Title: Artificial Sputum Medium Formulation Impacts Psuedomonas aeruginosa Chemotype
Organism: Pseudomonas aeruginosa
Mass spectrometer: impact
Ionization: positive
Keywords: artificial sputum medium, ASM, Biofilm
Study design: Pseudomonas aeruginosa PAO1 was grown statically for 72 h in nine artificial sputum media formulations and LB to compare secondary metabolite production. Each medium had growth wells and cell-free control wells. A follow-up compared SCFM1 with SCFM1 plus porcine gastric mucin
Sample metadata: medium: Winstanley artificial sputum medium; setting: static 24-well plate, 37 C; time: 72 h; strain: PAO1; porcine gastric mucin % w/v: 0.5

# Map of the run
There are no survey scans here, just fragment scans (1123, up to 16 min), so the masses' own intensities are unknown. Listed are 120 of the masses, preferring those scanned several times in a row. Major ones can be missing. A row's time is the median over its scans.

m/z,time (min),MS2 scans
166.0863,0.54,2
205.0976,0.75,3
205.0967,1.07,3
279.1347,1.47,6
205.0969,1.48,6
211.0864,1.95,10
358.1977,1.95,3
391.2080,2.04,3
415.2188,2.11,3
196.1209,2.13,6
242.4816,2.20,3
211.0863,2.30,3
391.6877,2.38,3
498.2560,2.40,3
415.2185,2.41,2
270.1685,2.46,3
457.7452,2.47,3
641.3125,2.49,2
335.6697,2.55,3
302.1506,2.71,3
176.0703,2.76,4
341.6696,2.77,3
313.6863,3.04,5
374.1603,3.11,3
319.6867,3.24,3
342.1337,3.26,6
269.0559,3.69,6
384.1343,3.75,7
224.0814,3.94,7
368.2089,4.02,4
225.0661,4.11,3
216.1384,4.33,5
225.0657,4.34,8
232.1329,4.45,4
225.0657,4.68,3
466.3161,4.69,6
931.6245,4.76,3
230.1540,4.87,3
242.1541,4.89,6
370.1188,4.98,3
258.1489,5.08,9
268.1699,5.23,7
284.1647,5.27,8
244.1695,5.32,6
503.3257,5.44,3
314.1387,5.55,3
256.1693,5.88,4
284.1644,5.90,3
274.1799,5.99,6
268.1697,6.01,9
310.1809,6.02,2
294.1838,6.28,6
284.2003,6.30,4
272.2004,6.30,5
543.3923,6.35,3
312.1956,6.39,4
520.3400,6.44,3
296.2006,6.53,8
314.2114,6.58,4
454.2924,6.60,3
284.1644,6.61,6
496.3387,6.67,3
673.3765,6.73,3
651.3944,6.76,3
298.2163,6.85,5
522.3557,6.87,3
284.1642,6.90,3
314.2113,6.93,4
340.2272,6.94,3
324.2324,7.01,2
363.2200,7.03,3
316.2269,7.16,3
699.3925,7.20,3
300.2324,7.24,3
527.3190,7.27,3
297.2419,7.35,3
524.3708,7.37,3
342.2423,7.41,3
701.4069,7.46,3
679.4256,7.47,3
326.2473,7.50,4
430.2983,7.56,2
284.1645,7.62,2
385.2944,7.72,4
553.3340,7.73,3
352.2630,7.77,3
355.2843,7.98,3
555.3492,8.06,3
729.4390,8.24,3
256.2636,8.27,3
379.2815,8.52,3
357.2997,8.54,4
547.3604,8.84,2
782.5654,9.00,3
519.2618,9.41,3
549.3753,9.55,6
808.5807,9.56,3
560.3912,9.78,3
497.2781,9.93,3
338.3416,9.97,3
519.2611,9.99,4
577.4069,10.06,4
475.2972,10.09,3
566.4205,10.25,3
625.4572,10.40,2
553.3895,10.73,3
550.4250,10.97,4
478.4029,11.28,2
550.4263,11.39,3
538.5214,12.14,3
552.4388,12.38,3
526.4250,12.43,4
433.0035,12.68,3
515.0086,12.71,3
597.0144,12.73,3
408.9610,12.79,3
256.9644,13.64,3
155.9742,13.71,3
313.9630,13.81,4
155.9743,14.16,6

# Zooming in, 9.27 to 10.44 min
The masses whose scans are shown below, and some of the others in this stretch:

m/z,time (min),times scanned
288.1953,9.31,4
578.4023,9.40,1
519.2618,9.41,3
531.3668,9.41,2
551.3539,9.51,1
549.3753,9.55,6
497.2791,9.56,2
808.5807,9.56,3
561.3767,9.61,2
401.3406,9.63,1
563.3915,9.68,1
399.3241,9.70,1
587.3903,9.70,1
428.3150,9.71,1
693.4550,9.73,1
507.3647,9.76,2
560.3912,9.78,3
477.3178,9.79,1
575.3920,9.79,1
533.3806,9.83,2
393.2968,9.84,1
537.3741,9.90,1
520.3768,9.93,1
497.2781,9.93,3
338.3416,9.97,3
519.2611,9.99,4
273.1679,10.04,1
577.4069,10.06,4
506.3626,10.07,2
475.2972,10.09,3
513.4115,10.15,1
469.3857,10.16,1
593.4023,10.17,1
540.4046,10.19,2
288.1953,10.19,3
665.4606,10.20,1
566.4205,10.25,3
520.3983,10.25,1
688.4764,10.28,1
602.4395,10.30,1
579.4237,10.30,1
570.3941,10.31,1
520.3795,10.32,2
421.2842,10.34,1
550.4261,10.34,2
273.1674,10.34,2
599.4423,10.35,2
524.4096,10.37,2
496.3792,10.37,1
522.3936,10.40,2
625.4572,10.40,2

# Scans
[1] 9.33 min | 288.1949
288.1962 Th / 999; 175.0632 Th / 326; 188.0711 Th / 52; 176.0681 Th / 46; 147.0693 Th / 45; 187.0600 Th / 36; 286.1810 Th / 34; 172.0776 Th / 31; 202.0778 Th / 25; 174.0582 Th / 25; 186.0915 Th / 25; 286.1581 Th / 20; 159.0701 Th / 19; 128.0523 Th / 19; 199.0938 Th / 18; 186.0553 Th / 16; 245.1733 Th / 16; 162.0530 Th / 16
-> Composition C18H26NO2+; not identified further. A better scan would help confirm this.
Assigned peaks:
m/z 288.1962 C18H26NO2+ precursor
m/z 188.0711 C11H10NO2+
m/z 186.0915 C12H12NO+
m/z 175.0632 C10H9NO2+•

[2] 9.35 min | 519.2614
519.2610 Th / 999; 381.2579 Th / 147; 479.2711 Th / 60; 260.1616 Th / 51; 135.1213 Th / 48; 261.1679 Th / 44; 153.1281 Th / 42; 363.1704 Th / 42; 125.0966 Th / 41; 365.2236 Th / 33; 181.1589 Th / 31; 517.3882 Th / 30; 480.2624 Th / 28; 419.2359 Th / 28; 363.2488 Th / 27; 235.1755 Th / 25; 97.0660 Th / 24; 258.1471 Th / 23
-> Small ions: 153.1281 C10H17O+, 125.0966 C8H13O+. No formula scored well. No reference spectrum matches.

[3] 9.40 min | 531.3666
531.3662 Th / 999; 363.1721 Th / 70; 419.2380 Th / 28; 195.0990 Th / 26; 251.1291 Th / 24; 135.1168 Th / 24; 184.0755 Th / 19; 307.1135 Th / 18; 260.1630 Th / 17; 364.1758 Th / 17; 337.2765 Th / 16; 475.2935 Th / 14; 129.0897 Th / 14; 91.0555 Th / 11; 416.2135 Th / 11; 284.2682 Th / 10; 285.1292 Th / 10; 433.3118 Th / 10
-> Best ion formula, uncertain: C30H52NaO6+. A better scan would help confirm this.

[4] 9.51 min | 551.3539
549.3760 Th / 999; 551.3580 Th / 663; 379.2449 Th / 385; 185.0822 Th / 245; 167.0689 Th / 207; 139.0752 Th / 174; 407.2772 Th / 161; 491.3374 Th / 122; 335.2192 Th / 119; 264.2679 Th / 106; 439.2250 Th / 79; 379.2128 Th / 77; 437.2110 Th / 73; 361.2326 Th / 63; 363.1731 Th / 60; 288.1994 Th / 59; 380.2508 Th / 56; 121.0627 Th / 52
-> Best ion formula, uncertain: C31H51O8+. A better scan would help confirm this.

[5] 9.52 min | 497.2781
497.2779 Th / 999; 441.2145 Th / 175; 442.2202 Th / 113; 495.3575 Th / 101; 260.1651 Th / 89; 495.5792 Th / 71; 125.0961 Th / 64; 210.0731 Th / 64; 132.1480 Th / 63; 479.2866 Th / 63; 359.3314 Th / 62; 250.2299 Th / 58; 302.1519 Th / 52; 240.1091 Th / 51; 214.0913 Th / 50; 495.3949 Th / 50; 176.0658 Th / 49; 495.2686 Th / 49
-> Best ion formula, uncertain: C24H41N4O5S+. A better scan would help confirm this.

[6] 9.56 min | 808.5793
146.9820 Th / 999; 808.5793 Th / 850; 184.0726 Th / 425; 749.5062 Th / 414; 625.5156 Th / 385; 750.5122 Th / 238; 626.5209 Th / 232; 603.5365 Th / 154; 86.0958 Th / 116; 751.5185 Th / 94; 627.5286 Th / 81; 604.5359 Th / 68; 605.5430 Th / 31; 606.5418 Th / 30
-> Composition C44H84NNaO8P+; not identified further. Class: Glycerophospholipids.
Assigned peaks:
m/z 808.5793 C44H84NNaO8P+ precursor
m/z 749.5062 C41H75NaO8P+
m/z 603.5365 C39H71O4+
m/z 146.9820 C2H5NaO4P+
m/z 86.0958 C5H12N+

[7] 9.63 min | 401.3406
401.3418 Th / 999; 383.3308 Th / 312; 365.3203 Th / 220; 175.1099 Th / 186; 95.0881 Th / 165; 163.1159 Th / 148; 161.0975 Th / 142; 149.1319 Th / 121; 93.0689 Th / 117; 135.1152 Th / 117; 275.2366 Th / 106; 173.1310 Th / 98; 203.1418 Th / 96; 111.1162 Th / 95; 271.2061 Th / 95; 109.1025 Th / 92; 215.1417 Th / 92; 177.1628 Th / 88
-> Composition C27H45O2+; not identified further.

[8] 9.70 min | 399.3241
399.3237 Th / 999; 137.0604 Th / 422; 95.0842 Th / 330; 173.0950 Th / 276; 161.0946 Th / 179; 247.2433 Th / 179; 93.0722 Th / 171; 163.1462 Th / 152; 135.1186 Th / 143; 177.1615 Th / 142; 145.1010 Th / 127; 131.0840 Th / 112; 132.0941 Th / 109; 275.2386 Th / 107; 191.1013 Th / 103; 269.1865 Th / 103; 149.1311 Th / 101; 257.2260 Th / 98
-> Best ion formula, uncertain: C27H43O2+. A better scan would help confirm this.

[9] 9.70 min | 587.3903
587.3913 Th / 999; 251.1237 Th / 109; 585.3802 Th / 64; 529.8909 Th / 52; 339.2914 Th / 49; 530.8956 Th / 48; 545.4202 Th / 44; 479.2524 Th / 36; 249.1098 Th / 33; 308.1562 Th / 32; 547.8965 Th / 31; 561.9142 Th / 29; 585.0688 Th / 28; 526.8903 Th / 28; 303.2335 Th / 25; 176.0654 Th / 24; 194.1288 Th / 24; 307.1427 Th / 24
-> Best ion formula, uncertain: C33H56NaO7+. A better scan would help confirm this.

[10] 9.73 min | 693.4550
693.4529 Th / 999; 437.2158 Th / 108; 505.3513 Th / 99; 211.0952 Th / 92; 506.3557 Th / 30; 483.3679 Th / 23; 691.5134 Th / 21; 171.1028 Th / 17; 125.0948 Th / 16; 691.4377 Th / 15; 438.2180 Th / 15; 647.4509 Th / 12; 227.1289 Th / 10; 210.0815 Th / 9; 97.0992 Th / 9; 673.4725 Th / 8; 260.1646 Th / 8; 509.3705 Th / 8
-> Best ion formula, uncertain: C37H66NaO10+.
Assigned peaks:
m/z 693.4529 C37H66NaO10+ precursor
m/z 647.4509 C36H64NaO8+
m/z 509.3705 C26H53O9+
m/z 437.2158 C21H34NaO8+
m/z 227.1289 C12H19O4+

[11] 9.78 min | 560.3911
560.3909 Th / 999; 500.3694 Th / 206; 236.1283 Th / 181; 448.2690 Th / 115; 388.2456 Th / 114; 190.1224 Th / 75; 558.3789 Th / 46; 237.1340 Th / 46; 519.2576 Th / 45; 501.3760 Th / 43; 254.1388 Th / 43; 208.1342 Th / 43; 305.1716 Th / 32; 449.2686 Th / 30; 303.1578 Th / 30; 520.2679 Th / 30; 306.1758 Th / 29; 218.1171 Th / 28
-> Likely formula C31H55NO6 ([M+Na]+, ion C31H55NNaO6+).
Assigned peaks:
m/z 560.3909 C31H55NNaO6+ precursor
m/z 500.3694 C29H51NNaO4+
m/z 448.2690 C23H39NNaO6+
m/z 388.2456 C21H35NNaO4+
m/z 305.1716 C16H26NaO4+
m/z 254.1388 C13H20NO4+
m/z 236.1283 C13H18NO3+
m/z 218.1171 C13H16NO2+
m/z 208.1342 C12H18NO2+
m/z 190.1224 C12H16NO+

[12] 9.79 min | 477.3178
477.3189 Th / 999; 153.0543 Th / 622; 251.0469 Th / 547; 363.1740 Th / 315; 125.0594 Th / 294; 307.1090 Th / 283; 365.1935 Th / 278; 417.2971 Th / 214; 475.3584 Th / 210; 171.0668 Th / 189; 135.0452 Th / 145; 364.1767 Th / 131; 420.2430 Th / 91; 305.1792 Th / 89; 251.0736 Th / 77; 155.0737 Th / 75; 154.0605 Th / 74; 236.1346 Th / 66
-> Best ion formula, uncertain: C26H46NaO6+. A better scan would help confirm this.

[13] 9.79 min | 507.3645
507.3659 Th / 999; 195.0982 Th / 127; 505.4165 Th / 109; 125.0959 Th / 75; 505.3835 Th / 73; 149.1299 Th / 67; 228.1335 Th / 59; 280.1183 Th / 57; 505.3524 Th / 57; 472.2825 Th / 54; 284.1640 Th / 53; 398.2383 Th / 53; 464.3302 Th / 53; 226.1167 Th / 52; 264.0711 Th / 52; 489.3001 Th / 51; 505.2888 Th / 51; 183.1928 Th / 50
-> Best ion formula, uncertain: C28H52NaO6+.

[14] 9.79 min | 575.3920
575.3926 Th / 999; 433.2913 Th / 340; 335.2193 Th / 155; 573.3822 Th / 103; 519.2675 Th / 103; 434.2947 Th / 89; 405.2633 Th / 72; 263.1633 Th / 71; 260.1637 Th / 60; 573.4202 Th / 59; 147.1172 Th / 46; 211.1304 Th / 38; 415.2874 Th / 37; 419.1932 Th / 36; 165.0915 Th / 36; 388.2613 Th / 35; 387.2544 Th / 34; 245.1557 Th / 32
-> Small ions: 165.0915 C10H13O2+, 147.1172 C11H15+. No formula scored well. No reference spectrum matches.

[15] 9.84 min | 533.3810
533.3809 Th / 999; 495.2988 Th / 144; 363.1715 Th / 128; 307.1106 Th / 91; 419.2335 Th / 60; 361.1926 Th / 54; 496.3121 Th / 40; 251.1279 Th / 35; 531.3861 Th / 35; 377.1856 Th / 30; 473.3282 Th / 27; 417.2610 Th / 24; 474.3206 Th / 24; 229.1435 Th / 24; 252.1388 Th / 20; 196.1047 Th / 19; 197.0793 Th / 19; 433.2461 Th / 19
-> No formula scored well. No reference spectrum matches.

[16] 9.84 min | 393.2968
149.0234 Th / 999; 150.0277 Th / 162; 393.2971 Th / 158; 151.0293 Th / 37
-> Composition C22H42NaO4+; not identified further. A better scan would help confirm this.

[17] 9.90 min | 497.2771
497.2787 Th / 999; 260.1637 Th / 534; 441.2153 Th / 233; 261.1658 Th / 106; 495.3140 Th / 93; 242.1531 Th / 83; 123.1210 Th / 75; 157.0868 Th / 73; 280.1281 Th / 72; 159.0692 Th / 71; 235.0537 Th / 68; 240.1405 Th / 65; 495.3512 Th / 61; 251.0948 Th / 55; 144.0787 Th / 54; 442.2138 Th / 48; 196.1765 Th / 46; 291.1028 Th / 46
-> Best ion formula, uncertain: C24H41N4O5S+. A better scan would help confirm this.
Assigned peaks:
m/z 497.2787 C24H41N4O5S+ precursor
m/z 441.2153 C20H33N4O5S+
m/z 280.1281 C13H18N3O4+
m/z 260.1637 C16H22NO2+
m/z 242.1531 C16H20NO+
m/z 159.0692 C5H11N4S+
m/z 157.0868 C8H13O3+
Candidates for C24H40N4O5S [M+H]+, with the chance of each:
Cc1c(C)c(S(=O)(=O)NC(N)=NCCCC(N)C(=O)OC(C)(C)C)c(C)c2c1OC(C)(C)CC2 0.34
not listed 0.66

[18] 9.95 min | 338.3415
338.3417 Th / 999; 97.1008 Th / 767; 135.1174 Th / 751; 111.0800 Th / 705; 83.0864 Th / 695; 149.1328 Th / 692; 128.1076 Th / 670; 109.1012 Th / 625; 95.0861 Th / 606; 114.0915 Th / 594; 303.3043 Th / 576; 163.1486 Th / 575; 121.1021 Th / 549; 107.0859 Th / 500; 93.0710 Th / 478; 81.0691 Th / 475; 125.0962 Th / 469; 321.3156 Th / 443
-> Likely formula C22H43NO ([M+H]+, ion C22H44NO+). Class: Fatty Acyls.
Assigned peaks:
m/z 338.3417 C22H44NO+ precursor
m/z 321.3156 C22H41O+
m/z 303.3043 C22H39+
m/z 163.1486 C12H19+
m/z 149.1328 C11H17+
m/z 135.1174 C10H15+
m/z 128.1076 C7H14NO+
m/z 125.0962 C8H13O+
m/z 121.1021 C9H13+
m/z 114.0915 C6H12NO+
m/z 111.0800 C7H11O+
m/z 109.1012 C8H13+
m/z 107.0859 C8H11+
m/z 97.1008 C7H13+
m/z 95.0861 C7H11+
m/z 83.0864 C6H11+
m/z 81.0691 C6H9+

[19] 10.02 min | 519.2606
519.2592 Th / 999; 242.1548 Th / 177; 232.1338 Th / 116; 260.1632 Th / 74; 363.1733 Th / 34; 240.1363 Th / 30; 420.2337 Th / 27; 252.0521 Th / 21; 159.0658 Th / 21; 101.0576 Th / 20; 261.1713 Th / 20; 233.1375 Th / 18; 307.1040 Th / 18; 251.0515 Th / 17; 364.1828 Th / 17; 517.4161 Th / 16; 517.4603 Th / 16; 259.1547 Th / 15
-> Best ion formula, uncertain: C24H40N4NaO5S+. Another ion of the same compound would help confirm this.
Assigned peaks:
m/z 519.2592 C24H40N4NaO5S+ precursor
m/z 261.1713 C14H21N4O+
m/z 240.1363 C14H19NNaO+
m/z 232.1338 C14H18NO2+

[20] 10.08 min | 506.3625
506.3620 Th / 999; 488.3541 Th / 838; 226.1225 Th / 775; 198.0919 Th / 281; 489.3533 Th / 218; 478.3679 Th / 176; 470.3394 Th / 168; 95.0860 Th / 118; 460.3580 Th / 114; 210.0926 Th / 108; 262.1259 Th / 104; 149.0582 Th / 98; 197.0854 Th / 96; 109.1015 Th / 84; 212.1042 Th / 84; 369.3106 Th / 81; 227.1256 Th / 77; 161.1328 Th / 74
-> Mass differences fit H2O to 488.3541, CO to 478.3679, CH2O2 to 460.3580. Small ions: 161.1328 C12H17+, 109.1015 C8H13+, 95.0860 C7H11+. No formula scored well. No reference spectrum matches.

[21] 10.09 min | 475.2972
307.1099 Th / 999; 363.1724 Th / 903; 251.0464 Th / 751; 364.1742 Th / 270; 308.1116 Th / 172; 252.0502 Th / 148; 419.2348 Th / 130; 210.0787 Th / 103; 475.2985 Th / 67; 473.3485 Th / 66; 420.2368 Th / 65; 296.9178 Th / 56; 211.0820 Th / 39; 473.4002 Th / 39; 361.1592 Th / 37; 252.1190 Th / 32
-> Likely formula C28H43O4P ([M+H]+, ion C28H44O4P+). Class: Organic phosphoric acids and derivatives.
Assigned peaks:
m/z 475.2985 C28H44O4P+ precursor
m/z 419.2348 C24H36O4P+
m/z 363.1724 C20H28O4P+
m/z 307.1099 C16H20O4P+
m/z 251.0464 C12H12O4P+

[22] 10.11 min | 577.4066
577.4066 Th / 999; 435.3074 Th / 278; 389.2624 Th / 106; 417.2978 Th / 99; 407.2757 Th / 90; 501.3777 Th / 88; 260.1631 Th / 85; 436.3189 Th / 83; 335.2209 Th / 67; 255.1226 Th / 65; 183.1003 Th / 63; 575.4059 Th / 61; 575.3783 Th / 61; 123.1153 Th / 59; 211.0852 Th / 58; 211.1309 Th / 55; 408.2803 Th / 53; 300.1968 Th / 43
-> Best ion formula, uncertain: C32H58NaO7+.
Assigned peaks:
m/z 577.4066 C32H58NaO7+ precursor
m/z 436.3189 C26H44O5+•
m/z 435.3074 C24H44NaO5+
m/z 417.2978 C24H42NaO4+
m/z 407.2757 C22H40NaO5+
m/z 255.1226 C13H19O5+
m/z 211.1309 C10H20NaO3+

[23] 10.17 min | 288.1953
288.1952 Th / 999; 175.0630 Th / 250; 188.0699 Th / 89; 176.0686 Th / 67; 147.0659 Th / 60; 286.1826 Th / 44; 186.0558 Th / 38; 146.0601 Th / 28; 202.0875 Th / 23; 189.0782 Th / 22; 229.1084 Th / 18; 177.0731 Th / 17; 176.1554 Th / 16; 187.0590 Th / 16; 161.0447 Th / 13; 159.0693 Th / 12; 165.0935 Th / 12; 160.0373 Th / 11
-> Composition C18H26NO2+; not identified further. A better scan would help confirm this.
Assigned peaks:
m/z 288.1952 C18H26NO2+ precursor
m/z 188.0699 C11H10NO2+
m/z 175.0630 C10H9NO2+•
m/z 146.0601 C9H8NO+

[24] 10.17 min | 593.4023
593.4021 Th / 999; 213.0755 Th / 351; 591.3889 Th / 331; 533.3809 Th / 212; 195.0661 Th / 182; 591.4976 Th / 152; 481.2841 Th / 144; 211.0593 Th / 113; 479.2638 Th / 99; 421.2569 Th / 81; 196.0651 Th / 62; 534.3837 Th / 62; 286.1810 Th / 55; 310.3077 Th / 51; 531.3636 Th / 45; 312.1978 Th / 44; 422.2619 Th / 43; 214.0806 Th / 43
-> [M+Na]+ of C32H58O8; best candidate, uncertain: tris(2-ethylhexyl) 2-acetyloxypropane-1,2,3-tricarboxylate, CCCCC(CC)COC(=O)CC(CC(=O)OCC(CC)CCCC)(OC(C)=O)C(=O)OCC(CC)CCCC.
Assigned peaks:
m/z 593.4021 C32H58NaO8+ precursor
m/z 533.3809 C30H54NaO6+
m/z 531.3636 C30H52NaO6+
m/z 479.2638 C24H40NaO8+
m/z 421.2569 C22H38NaO6+
m/z 213.0755 C10H13O5+
m/z 211.0593 C10H11O5+
m/z 195.0661 C10H11O4+
Candidates for C32H58O8 [M+Na]+, with the chance of each:
tris(2-ethylhexyl) 2-acetyloxypropane-1,2,3-tricarboxylate, CCCCC(CC)COC(=O)CC(CC(=O)OCC(CC)CCCC)(OC(C)=O)C(=O)OCC(CC)CCCC 0.51
CC(=O)OC(CC(=O)OCCCCCC(C)C)(CC(=O)OCCCCCC(C)C)C(=O)OCCCCCC(C)C 0.06
not listed 0.43

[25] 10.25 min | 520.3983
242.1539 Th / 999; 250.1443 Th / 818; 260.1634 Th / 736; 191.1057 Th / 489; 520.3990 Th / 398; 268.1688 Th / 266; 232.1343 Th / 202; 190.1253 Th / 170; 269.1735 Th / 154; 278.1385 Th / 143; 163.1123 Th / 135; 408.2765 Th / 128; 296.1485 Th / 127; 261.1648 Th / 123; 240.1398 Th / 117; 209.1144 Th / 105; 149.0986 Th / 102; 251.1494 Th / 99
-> Candidate ion formulas, none certain: C31H54NO5+, score 0.84. If C31H54NO5+: fragments: 408.2765 C23H38NO5+, 296.1485 C15H22NO5+, 278.1385 C15H20NO4+, 269.1735 C15H25O4+, 268.1688 C18H22NO+, 260.1634 C16H22NO2+, 250.1443 C14H20NO3+, 242.1539 C16H20NO+, 232.1343 C14H18NO2+, 191.1057 C12H15O2+, 163.1123 C11H15O+. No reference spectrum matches.

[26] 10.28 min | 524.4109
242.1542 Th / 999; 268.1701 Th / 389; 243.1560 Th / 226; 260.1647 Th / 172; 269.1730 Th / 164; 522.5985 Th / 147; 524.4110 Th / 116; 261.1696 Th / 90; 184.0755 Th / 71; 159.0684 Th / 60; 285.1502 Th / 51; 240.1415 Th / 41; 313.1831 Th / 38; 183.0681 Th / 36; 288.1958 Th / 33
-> Likely formula C34H53NO3 ([M+H]+, ion C34H54NO3+). A better scan would help confirm this.
Assigned peaks:
m/z 524.4110 C34H54NO3+ precursor
m/z 268.1701 C18H22NO+
m/z 260.1647 C16H22NO2+
m/z 242.1542 C16H20NO+
m/z 184.0755 C12H10NO+

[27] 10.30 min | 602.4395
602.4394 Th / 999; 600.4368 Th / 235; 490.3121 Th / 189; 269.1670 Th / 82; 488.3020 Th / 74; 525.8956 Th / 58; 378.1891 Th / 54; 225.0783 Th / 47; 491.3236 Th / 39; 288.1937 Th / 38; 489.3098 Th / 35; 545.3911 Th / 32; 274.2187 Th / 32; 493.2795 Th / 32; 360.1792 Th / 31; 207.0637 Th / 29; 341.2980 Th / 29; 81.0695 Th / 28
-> Best ion formula, uncertain: C34H61NNaO6+. A better scan would help confirm this.

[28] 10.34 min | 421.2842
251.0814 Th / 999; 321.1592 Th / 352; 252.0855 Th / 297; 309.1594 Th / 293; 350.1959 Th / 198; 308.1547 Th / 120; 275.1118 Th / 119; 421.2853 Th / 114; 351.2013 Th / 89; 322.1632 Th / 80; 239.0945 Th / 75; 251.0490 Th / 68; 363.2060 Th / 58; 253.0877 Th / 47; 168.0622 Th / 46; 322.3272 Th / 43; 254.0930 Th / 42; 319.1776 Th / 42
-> Candidate ion formulas, none certain: C27H37N2O2+, score 0.25. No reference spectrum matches.

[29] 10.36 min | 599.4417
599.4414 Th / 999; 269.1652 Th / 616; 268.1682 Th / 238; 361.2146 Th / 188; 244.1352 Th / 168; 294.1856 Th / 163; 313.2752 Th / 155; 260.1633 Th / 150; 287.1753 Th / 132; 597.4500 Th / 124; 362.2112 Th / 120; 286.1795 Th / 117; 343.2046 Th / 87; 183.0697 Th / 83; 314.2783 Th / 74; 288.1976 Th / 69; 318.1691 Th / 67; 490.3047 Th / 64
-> No formula scored well. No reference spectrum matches.

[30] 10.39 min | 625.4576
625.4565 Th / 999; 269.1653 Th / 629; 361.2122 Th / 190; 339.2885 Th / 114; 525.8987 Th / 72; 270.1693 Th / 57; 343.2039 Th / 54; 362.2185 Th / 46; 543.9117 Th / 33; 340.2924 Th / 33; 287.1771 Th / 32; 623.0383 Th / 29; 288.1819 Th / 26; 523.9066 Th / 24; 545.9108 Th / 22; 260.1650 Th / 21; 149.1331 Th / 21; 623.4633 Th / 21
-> Candidate ion formulas, none certain: C38H61N2O5+, score 0.23. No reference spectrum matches.

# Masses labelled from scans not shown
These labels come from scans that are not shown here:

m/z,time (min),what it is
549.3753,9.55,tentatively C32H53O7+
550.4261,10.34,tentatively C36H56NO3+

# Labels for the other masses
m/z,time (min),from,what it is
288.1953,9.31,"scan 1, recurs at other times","probably C18H26NO2+ (perhaps background, or a peak's tail)"
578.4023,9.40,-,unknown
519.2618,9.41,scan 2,unknown
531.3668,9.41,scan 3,tentatively C30H52NaO6+
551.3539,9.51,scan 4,tentatively C31H51O8+
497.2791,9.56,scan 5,tentatively C24H41N4O5S+
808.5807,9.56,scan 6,C44H84NNaO8P+
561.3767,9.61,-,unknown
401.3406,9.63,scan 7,probably C27H45O2+
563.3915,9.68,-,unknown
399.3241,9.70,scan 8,tentatively C27H43O2+
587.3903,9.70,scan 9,tentatively C33H56NaO7+
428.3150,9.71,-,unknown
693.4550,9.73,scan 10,tentatively C37H66NaO10+
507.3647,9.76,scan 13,tentatively C28H52NaO6+
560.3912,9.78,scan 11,probably C31H55NO6 [M+Na]+
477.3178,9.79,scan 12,tentatively C26H46NaO6+
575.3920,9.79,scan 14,unknown
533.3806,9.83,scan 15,unknown
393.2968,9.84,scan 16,probably C22H42NaO4+
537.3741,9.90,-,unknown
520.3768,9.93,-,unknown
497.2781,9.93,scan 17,tentatively C24H41N4O5S+
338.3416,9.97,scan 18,probably C22H43NO [M+H]+
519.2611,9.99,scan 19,tentatively C24H40N4NaO5S+
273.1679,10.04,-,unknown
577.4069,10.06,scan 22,tentatively C32H58NaO7+
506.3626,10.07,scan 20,unknown
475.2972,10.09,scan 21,probably C28H43O4P [M+H]+
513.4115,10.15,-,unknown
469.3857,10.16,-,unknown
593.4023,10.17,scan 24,"tentatively tris(2-ethylhexyl) 2-acetyloxypropane-1,2,3-tricarboxylate, C32H58O8 [M+Na]+, usually a lab contaminant"
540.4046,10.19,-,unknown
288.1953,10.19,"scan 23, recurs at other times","probably C18H26NO2+ (perhaps background, or a peak's tail)"
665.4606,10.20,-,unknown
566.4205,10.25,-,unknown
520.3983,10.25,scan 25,unknown
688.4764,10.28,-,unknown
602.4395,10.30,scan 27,tentatively C34H61NNaO6+
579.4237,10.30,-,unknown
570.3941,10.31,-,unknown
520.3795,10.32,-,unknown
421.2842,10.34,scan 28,unknown
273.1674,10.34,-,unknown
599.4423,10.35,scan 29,unknown
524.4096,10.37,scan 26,probably C34H53NO3 [M+H]+
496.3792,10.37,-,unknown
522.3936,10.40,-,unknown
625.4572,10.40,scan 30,unknown